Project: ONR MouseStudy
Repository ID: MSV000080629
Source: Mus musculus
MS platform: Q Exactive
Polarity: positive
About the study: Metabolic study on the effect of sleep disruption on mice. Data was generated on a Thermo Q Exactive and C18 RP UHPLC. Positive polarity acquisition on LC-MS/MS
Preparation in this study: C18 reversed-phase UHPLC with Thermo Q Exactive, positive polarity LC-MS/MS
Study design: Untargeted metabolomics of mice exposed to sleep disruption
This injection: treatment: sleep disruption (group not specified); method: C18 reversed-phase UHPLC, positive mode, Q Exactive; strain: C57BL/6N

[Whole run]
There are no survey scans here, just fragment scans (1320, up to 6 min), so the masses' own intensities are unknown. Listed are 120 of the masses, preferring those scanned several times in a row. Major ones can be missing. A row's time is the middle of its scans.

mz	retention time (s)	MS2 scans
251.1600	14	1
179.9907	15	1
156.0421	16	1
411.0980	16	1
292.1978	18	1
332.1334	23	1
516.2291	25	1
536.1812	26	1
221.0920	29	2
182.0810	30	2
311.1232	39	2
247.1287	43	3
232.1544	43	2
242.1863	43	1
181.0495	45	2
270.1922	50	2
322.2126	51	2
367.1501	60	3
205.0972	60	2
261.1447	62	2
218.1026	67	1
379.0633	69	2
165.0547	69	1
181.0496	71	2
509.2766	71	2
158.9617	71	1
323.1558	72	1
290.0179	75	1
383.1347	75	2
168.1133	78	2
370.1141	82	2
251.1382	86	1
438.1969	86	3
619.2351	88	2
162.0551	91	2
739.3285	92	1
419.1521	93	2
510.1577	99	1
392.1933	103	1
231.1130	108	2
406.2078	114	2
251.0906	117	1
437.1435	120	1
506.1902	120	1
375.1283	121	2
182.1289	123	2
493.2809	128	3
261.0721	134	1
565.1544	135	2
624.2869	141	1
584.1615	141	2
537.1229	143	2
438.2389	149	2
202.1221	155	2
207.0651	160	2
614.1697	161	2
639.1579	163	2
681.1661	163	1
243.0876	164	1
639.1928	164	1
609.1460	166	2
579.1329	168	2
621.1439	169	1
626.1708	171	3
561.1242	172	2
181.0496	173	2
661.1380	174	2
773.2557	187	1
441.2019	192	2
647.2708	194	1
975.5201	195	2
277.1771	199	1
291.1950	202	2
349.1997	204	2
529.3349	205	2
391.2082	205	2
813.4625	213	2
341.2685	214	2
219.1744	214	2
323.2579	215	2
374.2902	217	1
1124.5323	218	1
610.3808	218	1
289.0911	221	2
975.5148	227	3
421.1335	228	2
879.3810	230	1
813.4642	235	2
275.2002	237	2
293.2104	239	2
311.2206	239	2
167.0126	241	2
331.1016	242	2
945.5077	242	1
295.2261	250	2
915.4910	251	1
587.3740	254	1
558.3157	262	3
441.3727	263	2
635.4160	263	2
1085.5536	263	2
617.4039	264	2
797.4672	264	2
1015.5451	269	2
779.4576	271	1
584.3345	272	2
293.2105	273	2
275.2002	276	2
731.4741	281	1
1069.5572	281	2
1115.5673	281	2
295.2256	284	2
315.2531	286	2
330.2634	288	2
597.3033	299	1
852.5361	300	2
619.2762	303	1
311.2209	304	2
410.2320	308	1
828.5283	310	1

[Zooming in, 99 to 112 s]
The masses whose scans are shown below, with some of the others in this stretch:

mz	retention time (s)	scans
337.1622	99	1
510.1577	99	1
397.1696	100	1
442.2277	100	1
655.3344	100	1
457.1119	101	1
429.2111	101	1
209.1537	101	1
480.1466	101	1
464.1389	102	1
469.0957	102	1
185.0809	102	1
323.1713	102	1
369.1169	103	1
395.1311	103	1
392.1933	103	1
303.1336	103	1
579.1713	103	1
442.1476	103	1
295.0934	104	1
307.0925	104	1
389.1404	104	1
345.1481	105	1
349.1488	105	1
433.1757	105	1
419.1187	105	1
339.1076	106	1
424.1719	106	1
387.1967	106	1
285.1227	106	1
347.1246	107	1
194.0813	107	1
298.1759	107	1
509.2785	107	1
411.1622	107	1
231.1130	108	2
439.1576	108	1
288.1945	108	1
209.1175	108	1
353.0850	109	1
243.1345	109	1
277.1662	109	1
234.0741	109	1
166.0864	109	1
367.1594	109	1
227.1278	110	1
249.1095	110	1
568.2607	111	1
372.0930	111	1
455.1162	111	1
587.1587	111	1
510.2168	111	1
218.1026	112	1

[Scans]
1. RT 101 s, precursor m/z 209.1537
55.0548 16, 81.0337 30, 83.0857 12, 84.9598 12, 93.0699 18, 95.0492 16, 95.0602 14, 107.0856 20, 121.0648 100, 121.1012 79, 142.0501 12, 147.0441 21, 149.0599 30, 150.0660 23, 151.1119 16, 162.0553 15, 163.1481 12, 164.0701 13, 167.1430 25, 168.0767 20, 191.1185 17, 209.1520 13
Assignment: The ion is C13H21O2+. Confidence 1.00.
Peak assignments:
  55.0548 C4H7+
  81.0337 C5H5O+
  83.0857 C6H11+
  93.0699 C7H9+
  95.0492 C6H7O+
  107.0856 C8H11+
  121.0648 C8H9O+ loss of C5H12O
  121.1012 C9H13+ loss of C4H8O2
  151.1119 C10H15O+ loss of C3H6O
  163.1481 C12H19+ loss of CH2O2
  167.1430 C11H19O+ loss of C2H2O
  209.1520 precursor

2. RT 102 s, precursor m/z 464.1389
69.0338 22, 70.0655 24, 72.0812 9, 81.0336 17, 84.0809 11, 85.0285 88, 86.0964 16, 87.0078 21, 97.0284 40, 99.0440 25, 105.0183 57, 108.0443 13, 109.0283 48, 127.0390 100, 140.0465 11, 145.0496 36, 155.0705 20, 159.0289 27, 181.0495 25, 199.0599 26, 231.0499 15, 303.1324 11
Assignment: The ion is C18H26NO13+. Confidence 1.00. Class: Tannins.
Peak assignments:
  69.0338 C4H5O+
  81.0336 C5H5O+
  85.0285 C4H5O2+
  87.0078 C3H3O3+
  97.0284 C5H5O2+
  99.0440 C5H7O2+
  105.0183 C3H5O4+
  109.0283 C6H5O2+
  127.0390 C6H7O3+
  140.0465 C7H8O3+•
  145.0496 C6H9O4+
  155.0705 C8H11O3+
  159.0289 C6H7O5+
  181.0495 C9H9O4+
  199.0599 C9H11O5+
  231.0499 C9H11O7+
  303.1324 C13H21NO7+•

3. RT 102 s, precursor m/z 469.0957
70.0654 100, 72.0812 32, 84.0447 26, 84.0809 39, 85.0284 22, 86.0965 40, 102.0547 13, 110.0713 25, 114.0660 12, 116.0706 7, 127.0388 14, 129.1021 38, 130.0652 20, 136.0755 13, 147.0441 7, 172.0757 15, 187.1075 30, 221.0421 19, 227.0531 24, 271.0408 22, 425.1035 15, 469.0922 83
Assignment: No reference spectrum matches. Formula: undetermined. Small ions: 130.0652 C9H8N+, 116.0706 C5H10NO2+, 114.0660 C4H8N3O+, 102.0547 C4H8NO2+, 86.0965 C5H12N+, 85.0284 C4H5O2+, 84.0809 C5H10N+, 84.0447 C4H6NO+, 72.0812 C4H10N+, 70.0654 C4H8N+.

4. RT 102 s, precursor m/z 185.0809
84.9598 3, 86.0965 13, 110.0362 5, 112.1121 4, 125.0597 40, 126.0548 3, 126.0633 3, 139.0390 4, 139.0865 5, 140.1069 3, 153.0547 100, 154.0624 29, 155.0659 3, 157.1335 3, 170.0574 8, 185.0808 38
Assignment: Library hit: 3,4,5-Trimethoxyphenol; C9H12O4; [M+H]+; COc1cc(O)cc(OC)c1OC. A positional isomer or stereoisomer could give the same spectrum.
Peak assignments:
  125.0597 C7H9O2+ loss of C2H4O2
  139.0390 C7H7O3+ loss of C2H6O
  153.0547 C8H9O3+ loss of CH4O
  154.0624 C8H10O3+•
  185.0808 precursor

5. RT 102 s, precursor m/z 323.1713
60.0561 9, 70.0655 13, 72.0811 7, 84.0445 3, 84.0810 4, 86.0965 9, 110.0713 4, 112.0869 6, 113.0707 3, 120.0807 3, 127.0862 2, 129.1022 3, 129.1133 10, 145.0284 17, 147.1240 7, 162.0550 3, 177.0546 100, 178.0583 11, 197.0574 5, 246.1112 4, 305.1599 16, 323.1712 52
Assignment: Ion C15H23N4O4+, likely [M+H]+ of C15H22N4O4; structure open. Confidence 0.92.
Peak assignments:
  70.0655 C4H8N+
  72.0811 C4H10N+
  86.0965 C5H12N+
  112.0869 C5H10N3+
  129.1133 C5H13N4+
  145.0284 C9H5O2+
  147.1240 C5H15N4O+
  177.0546 C10H9O3+
  305.1599 C15H21N4O3+ loss of H2O
  323.1712 precursor

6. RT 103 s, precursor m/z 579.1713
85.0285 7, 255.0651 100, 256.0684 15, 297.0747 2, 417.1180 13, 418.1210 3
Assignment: Ion C27H31O14+, likely [M+H]+ of C27H30O14; structure open. Confidence 0.95.
Peak assignments:
  85.0285 C4H5O2+
  255.0651 C15H11O4+
  417.1180 C21H21O9+

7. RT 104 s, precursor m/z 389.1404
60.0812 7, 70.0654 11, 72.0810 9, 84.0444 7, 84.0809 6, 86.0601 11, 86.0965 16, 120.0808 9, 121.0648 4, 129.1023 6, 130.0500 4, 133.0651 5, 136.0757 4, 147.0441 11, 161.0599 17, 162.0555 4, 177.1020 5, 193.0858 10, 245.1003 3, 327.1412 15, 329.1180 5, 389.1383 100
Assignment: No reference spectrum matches. Formula: undetermined. Mass differences fit C2H4O2 to 329.1180. Small ions: 130.0500 C5H8NO3+, 120.0808 C8H10N+, 86.0965 C5H12N+, 86.0601 C4H8NO+, 84.0809 C5H10N+, 84.0444 C4H6NO+, 72.0810 C4H10N+, 70.0654 C4H8N+, 60.0812 C3H10N+.

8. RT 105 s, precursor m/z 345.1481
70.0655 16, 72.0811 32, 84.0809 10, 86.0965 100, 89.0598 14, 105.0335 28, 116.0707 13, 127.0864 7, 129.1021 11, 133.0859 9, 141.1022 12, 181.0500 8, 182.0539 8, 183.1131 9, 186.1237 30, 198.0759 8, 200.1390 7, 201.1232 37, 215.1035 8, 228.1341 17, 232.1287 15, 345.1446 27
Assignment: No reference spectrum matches. Formula: undetermined. Small ions: 116.0707 C5H10NO2+, 89.0598 C4H9O2+, 86.0965 C5H12N+, 84.0809 C5H10N+, 72.0811 C4H10N+, 70.0655 C4H8N+.

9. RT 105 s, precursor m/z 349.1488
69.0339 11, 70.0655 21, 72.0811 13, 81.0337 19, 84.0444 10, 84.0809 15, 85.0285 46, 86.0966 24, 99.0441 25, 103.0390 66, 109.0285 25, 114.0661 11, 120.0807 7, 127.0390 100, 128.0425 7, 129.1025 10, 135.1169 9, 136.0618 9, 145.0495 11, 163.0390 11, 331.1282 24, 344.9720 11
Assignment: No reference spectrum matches. Formula: undetermined. Small ions: 135.1169 C10H15+, 129.1025 C6H13N2O+, 120.0807 C8H10N+, 103.0390 C4H7O3+, 86.0966 C5H12N+, 85.0285 C4H5O2+, 84.0809 C5H10N+, 84.0444 C4H6NO+, 81.0337 C5H5O+, 72.0811 C4H10N+, 70.0655 C4H8N+, 69.0339 C4H5O+.

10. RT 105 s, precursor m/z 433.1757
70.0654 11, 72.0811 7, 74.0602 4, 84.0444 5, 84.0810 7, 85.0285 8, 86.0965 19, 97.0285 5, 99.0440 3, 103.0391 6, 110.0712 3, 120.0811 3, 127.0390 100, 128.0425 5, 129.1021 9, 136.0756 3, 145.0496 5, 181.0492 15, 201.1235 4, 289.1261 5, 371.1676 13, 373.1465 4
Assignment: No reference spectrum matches. Formula: undetermined. Small ions: 103.0391 C4H7O3+, 86.0965 C5H12N+, 85.0285 C4H5O2+, 84.0810 C5H10N+, 84.0444 C4H6NO+, 72.0811 C4H10N+, 70.0654 C4H8N+.

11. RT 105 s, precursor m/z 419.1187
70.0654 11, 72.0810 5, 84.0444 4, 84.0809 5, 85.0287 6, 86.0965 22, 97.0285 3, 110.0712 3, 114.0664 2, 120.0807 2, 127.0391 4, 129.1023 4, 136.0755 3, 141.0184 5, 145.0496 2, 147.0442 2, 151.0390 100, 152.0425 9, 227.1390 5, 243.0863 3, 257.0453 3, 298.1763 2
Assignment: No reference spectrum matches. Tentative formulas, best first: C18H19N4O8+ 0.16. Small ions: 86.0965 C5H12N+, 85.0287 C4H5O2+, 84.0809 C5H10N+, 72.0810 C4H10N+, 70.0654 C4H8N+.

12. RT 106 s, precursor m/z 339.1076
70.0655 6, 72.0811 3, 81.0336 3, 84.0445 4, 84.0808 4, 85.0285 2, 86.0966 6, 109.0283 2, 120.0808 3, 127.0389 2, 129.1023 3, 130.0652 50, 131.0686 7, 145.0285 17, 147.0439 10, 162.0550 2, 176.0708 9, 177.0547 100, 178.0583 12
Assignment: [M+H-H2O]+ of C16H20O9; a weak lead is COc1cc(C=CC(=O)OC2C(O)OC(CO)C(O)C2O)ccc1O or something close to it. Confidence 0.52.
Peak assignments:
  145.0285 C9H5O2+
  147.0439 C9H7O2+
  177.0547 C10H9O3+

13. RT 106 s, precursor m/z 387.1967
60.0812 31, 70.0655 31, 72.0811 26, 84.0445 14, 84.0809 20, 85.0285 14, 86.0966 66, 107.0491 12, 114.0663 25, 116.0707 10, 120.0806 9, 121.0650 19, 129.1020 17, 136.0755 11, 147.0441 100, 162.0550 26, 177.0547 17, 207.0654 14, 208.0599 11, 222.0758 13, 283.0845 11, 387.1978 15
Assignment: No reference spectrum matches. Formula: undetermined. Small ions: 121.0650 C8H9O+, 120.0806 C8H10N+, 116.0707 C5H10NO2+, 86.0966 C5H12N+, 85.0285 C4H5O2+, 84.0809 C5H10N+, 84.0445 C4H6NO+, 72.0811 C4H10N+, 70.0655 C4H8N+, 60.0812 C3H10N+.

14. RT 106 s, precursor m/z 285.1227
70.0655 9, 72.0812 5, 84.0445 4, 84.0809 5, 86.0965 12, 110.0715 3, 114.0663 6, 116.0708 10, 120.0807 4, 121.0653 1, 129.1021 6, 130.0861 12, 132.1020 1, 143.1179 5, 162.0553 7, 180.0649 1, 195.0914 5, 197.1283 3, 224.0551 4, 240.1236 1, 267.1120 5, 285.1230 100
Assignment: Tentative composition C16H17N2O3+. This scan alone may not settle the call. Confidence 0.84.
Peak assignments:
  70.0655 C4H8N+
  72.0812 C4H10N+
  84.0445 C4H6NO+
  84.0809 C5H10N+
  116.0708 C5H10NO2+
  120.0807 C8H10N+
  121.0653 C8H9O+
  130.0861 C6H12NO2+
  162.0553 C9H8NO2+
  180.0649 C9H10NO3+
  195.0914 C13H11N2+ loss of C3H6O3
  267.1120 C16H15N2O2+ loss of H2O
  285.1230 precursor

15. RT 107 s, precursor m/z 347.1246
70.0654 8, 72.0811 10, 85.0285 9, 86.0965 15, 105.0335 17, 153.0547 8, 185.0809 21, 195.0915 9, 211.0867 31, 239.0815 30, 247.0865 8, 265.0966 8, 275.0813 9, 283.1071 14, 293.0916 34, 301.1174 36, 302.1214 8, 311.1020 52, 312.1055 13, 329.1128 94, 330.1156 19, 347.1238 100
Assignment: Tentative composition C17H19N2O6+. Confidence 0.69.
Candidates for C17H18N2O6 [M+H]+, with the chance of each:
  O=C(O)c1cc2c([nH]c3ccccc32)c(C(O)CC(O)C(O)CO)n1 (in silico) (0.11)
  not listed (0.89)
Peak assignments:
  70.0654 C4H8N+
  72.0811 C4H10N+
  85.0285 C4H5O2+
  86.0965 C5H12N+
  105.0335 C7H5O+
  153.0547 C8H9O3+
  185.0809 C9H13O4+
  195.0915 C13H11N2+
  211.0867 C13H11N2O+
  239.0815 C14H11N2O2+
  247.0865 C16H11N2O+
  265.0966 C16H13N2O2+
  275.0813 C17H11N2O2+
  283.1071 C16H15N2O3+ loss of CH2O2 + H2O
  293.0916 C17H13N2O3+ loss of 3 H2O
  301.1174 C16H17N2O4+ loss of CH2O2
  311.1020 C17H15N2O4+ loss of 2 H2O
  329.1128 C17H17N2O5+ loss of H2O
  347.1238 precursor

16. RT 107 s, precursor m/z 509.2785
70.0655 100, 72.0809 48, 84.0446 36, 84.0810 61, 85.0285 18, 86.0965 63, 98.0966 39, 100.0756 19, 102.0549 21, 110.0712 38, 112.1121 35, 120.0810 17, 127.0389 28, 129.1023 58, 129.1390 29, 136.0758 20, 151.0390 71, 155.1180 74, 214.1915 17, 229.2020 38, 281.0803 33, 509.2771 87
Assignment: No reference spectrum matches. Formula: undetermined. Small ions: 129.1390 C7H17N2+, 120.0810 C8H10N+, 112.1121 C7H14N+, 102.0549 C4H8NO2+, 98.0966 C6H12N+, 86.0965 C5H12N+, 85.0285 C4H5O2+, 84.0810 C5H10N+, 84.0446 C4H6NO+, 72.0809 C4H10N+, 70.0655 C4H8N+.

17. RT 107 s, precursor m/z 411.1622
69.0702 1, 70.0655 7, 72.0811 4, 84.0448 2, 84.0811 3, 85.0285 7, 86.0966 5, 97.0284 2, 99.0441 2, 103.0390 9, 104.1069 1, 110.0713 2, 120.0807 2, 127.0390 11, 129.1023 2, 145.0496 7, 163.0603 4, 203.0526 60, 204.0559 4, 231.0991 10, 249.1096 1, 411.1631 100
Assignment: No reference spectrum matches. Formula: undetermined. Mass differences fit C6H12O6 to 231.0991. Small ions: 103.0390 C4H7O3+, 86.0966 C5H12N+, 85.0285 C4H5O2+, 84.0811 C5H10N+, 72.0811 C4H10N+, 70.0655 C4H8N+.

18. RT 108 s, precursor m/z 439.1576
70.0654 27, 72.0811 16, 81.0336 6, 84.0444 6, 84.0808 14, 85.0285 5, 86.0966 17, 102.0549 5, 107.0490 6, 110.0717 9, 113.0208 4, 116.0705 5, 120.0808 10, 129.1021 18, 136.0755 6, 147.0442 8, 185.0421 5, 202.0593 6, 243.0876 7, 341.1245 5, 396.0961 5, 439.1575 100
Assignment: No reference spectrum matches. Formula: undetermined. Small ions: 120.0808 C8H10N+, 116.0705 C5H10NO2+, 102.0549 C4H8NO2+, 86.0966 C5H12N+, 85.0285 C4H5O2+, 84.0808 C5H10N+, 84.0444 C4H6NO+, 72.0811 C4H10N+, 70.0654 C4H8N+.

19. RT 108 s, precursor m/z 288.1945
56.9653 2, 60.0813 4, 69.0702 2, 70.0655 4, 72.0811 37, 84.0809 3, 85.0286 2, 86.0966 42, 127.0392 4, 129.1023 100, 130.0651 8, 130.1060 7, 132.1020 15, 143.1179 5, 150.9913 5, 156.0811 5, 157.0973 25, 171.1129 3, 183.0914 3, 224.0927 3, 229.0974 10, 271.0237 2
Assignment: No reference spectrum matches. Formula: undetermined. Small ions: 130.0651 C9H8N+, 86.0966 C5H12N+, 72.0811 C4H10N+.

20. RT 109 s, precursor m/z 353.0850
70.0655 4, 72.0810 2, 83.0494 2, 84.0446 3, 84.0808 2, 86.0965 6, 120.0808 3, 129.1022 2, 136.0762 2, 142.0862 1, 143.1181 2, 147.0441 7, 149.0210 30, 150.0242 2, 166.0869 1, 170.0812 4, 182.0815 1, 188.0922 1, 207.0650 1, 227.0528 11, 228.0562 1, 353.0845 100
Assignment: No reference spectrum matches. Tentative formulas, best first: C10H18N4O8P+ 0.21. Small ions: 143.1181 C7H15N2O+, 136.0762 C8H10NO+, 120.0808 C8H10N+, 86.0965 C5H12N+, 84.0808 C5H10N+, 84.0446 C4H6NO+, 83.0494 C5H7O+, 72.0810 C4H10N+, 70.0655 C4H8N+.

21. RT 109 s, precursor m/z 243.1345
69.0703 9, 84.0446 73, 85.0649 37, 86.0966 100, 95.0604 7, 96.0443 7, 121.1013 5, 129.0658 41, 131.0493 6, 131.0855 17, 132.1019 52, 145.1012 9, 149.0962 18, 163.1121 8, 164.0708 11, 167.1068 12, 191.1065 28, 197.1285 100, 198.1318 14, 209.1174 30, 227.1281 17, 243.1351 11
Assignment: Tentative composition C11H19N2O4+. This scan alone may not settle the call. Confidence 0.77.
Peak assignments:
  69.0703 C5H9+
  84.0446 C4H6NO+
  85.0649 C5H9O+
  86.0966 C5H12N+
  95.0604 C5H7N2+
  96.0443 C5H6NO+
  121.1013 C9H13+
  129.0658 C5H9N2O2+
  131.0493 C9H7O+
  131.0855 C10H11+
  132.1019 C6H14NO2+
  149.0962 C10H13O+ loss of CH6N2O3
  164.0708 C9H10NO2+
  167.1068 C10H15O2+ loss of CH4N2O2
  197.1285 C10H17N2O2+ loss of CH2O2
  243.1351 precursor

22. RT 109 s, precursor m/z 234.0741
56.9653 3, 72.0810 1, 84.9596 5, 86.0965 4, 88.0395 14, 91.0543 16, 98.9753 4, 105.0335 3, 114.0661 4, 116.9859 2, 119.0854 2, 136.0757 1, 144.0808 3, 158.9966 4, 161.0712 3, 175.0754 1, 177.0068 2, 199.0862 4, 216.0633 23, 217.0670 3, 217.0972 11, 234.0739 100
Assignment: Tentative composition C10H13NNaO4+. This spectrum alone may not be enough to confirm it. Confidence 0.63.
Peak assignments:
  72.0810 C4H10N+
  88.0395 C3H6NO2+
  91.0543 C7H7+
  105.0335 C7H5O+
  119.0854 C9H11+
  136.0757 C8H10NO+ loss of C2H3NaO3
  216.0633 C10H11NNaO3+ loss of H2O
  234.0739 precursor

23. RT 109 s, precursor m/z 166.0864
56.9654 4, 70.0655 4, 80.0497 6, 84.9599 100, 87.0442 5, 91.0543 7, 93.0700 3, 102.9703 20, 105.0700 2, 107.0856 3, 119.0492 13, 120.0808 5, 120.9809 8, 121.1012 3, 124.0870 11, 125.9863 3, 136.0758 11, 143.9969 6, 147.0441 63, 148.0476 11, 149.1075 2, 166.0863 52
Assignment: Tentative composition C9H12NO2+. Some main peaks are unassigned, so the spectrum may be mixed.

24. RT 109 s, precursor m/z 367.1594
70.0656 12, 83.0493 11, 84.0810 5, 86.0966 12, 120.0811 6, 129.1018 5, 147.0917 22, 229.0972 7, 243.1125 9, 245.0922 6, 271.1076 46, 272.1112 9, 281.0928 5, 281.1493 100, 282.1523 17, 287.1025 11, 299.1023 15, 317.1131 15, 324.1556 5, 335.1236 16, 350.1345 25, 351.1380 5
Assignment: Tentative composition C16H23N4O6+. This scan alone may not settle the call. Confidence 0.69.
Peak assignments:
  70.0656 C4H8N+
  83.0493 C5H7O+
  84.0810 C5H10N+
  86.0966 C5H12N+
  120.0811 C8H10N+
  129.1018 C6H13N2O+
  147.0917 C9H11N2+
  229.0972 C13H13N2O2+
  243.1125 C14H15N2O2+
  245.0922 C13H13N2O3+
  271.1076 C15H15N2O3+
  281.1493 C14H21N2O4+ loss of C2H2N2O2
  287.1025 C15H15N2O4+
  324.1556 C15H22N3O5+ loss of HNCO
  350.1345 C16H20N3O6+ loss of NH3

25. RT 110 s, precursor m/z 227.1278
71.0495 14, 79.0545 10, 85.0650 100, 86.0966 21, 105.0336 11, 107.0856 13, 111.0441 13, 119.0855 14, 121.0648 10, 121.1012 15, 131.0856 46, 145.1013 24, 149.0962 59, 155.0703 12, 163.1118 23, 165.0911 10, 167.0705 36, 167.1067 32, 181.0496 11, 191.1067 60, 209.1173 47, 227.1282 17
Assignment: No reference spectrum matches. Formula: undetermined. Mass differences fit H2O to 209.1173, 2 H2O to 191.1067, C2H4O2 to 167.1067, CH2O2 + H2O to 163.1118. Small ions: 121.1012 C9H13+, 119.0855 C9H11+, 107.0856 C8H11+, 86.0966 C5H12N+, 85.0650 C5H9O+, 79.0545 C6H7+, 71.0495 C4H7O+.

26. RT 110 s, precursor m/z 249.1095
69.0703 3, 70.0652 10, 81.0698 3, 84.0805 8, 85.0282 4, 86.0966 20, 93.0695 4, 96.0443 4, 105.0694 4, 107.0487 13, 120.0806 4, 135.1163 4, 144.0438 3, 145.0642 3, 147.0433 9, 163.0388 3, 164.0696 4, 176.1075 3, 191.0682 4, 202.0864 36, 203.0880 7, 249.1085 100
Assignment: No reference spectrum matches. Formula: undetermined. Small ions: 135.1163 C10H15+, 120.0806 C8H10N+, 105.0694 C8H9+, 93.0695 C7H9+, 86.0966 C5H12N+, 85.0282 C4H5O2+, 84.0805 C5H10N+, 81.0698 C6H9+, 70.0652 C4H8N+, 69.0703 C5H9+.

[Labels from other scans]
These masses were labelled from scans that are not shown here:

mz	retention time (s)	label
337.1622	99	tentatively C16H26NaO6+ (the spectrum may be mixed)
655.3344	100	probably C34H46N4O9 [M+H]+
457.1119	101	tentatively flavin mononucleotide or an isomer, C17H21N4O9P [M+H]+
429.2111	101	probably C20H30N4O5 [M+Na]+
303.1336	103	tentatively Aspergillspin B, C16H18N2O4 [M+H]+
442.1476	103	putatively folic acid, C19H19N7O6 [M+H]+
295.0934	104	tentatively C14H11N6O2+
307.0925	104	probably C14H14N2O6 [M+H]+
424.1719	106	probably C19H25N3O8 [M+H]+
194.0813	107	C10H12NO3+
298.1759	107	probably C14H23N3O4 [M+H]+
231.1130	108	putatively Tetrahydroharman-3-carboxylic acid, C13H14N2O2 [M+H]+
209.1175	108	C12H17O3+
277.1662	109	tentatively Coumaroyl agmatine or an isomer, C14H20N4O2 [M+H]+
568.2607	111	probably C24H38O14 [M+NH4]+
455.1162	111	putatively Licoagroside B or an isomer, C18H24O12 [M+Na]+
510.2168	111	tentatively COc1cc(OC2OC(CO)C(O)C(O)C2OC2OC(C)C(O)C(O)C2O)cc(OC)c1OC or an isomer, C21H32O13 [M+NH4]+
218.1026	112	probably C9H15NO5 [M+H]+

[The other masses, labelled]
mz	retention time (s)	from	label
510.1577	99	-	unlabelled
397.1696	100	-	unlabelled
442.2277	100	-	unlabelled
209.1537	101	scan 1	C13H21O2+
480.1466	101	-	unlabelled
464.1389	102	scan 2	C18H26NO13+
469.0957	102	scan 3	unlabelled
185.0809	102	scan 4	putatively 3,4,5-Trimethoxyphenol, C9H12O4 [M+H]+
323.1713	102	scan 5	probably C15H22N4O4 [M+H]+
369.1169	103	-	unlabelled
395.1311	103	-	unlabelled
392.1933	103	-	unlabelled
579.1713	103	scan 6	probably C27H30O14 [M+H]+
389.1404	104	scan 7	unlabelled
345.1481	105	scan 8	unlabelled
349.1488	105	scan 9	unlabelled
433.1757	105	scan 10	unlabelled
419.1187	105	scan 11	unlabelled
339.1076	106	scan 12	tentatively COc1cc(C=CC(=O)OC2C(O)OC(CO)C(O)C2O)ccc1O or an isomer, C16H20O9 [M+H-H2O]+
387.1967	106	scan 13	unlabelled
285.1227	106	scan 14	tentatively C16H17N2O3+
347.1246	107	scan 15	tentatively C17H19N2O6+
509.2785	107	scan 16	unlabelled
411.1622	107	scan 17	unlabelled
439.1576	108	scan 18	unlabelled
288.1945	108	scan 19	unlabelled
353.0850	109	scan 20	unlabelled
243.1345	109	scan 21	tentatively C11H19N2O4+
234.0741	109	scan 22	tentatively C10H13NNaO4+
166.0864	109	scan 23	tentatively C9H12NO2+ (the spectrum may be mixed)
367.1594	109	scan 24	tentatively C16H23N4O6+
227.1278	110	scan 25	unlabelled
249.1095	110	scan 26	unlabelled
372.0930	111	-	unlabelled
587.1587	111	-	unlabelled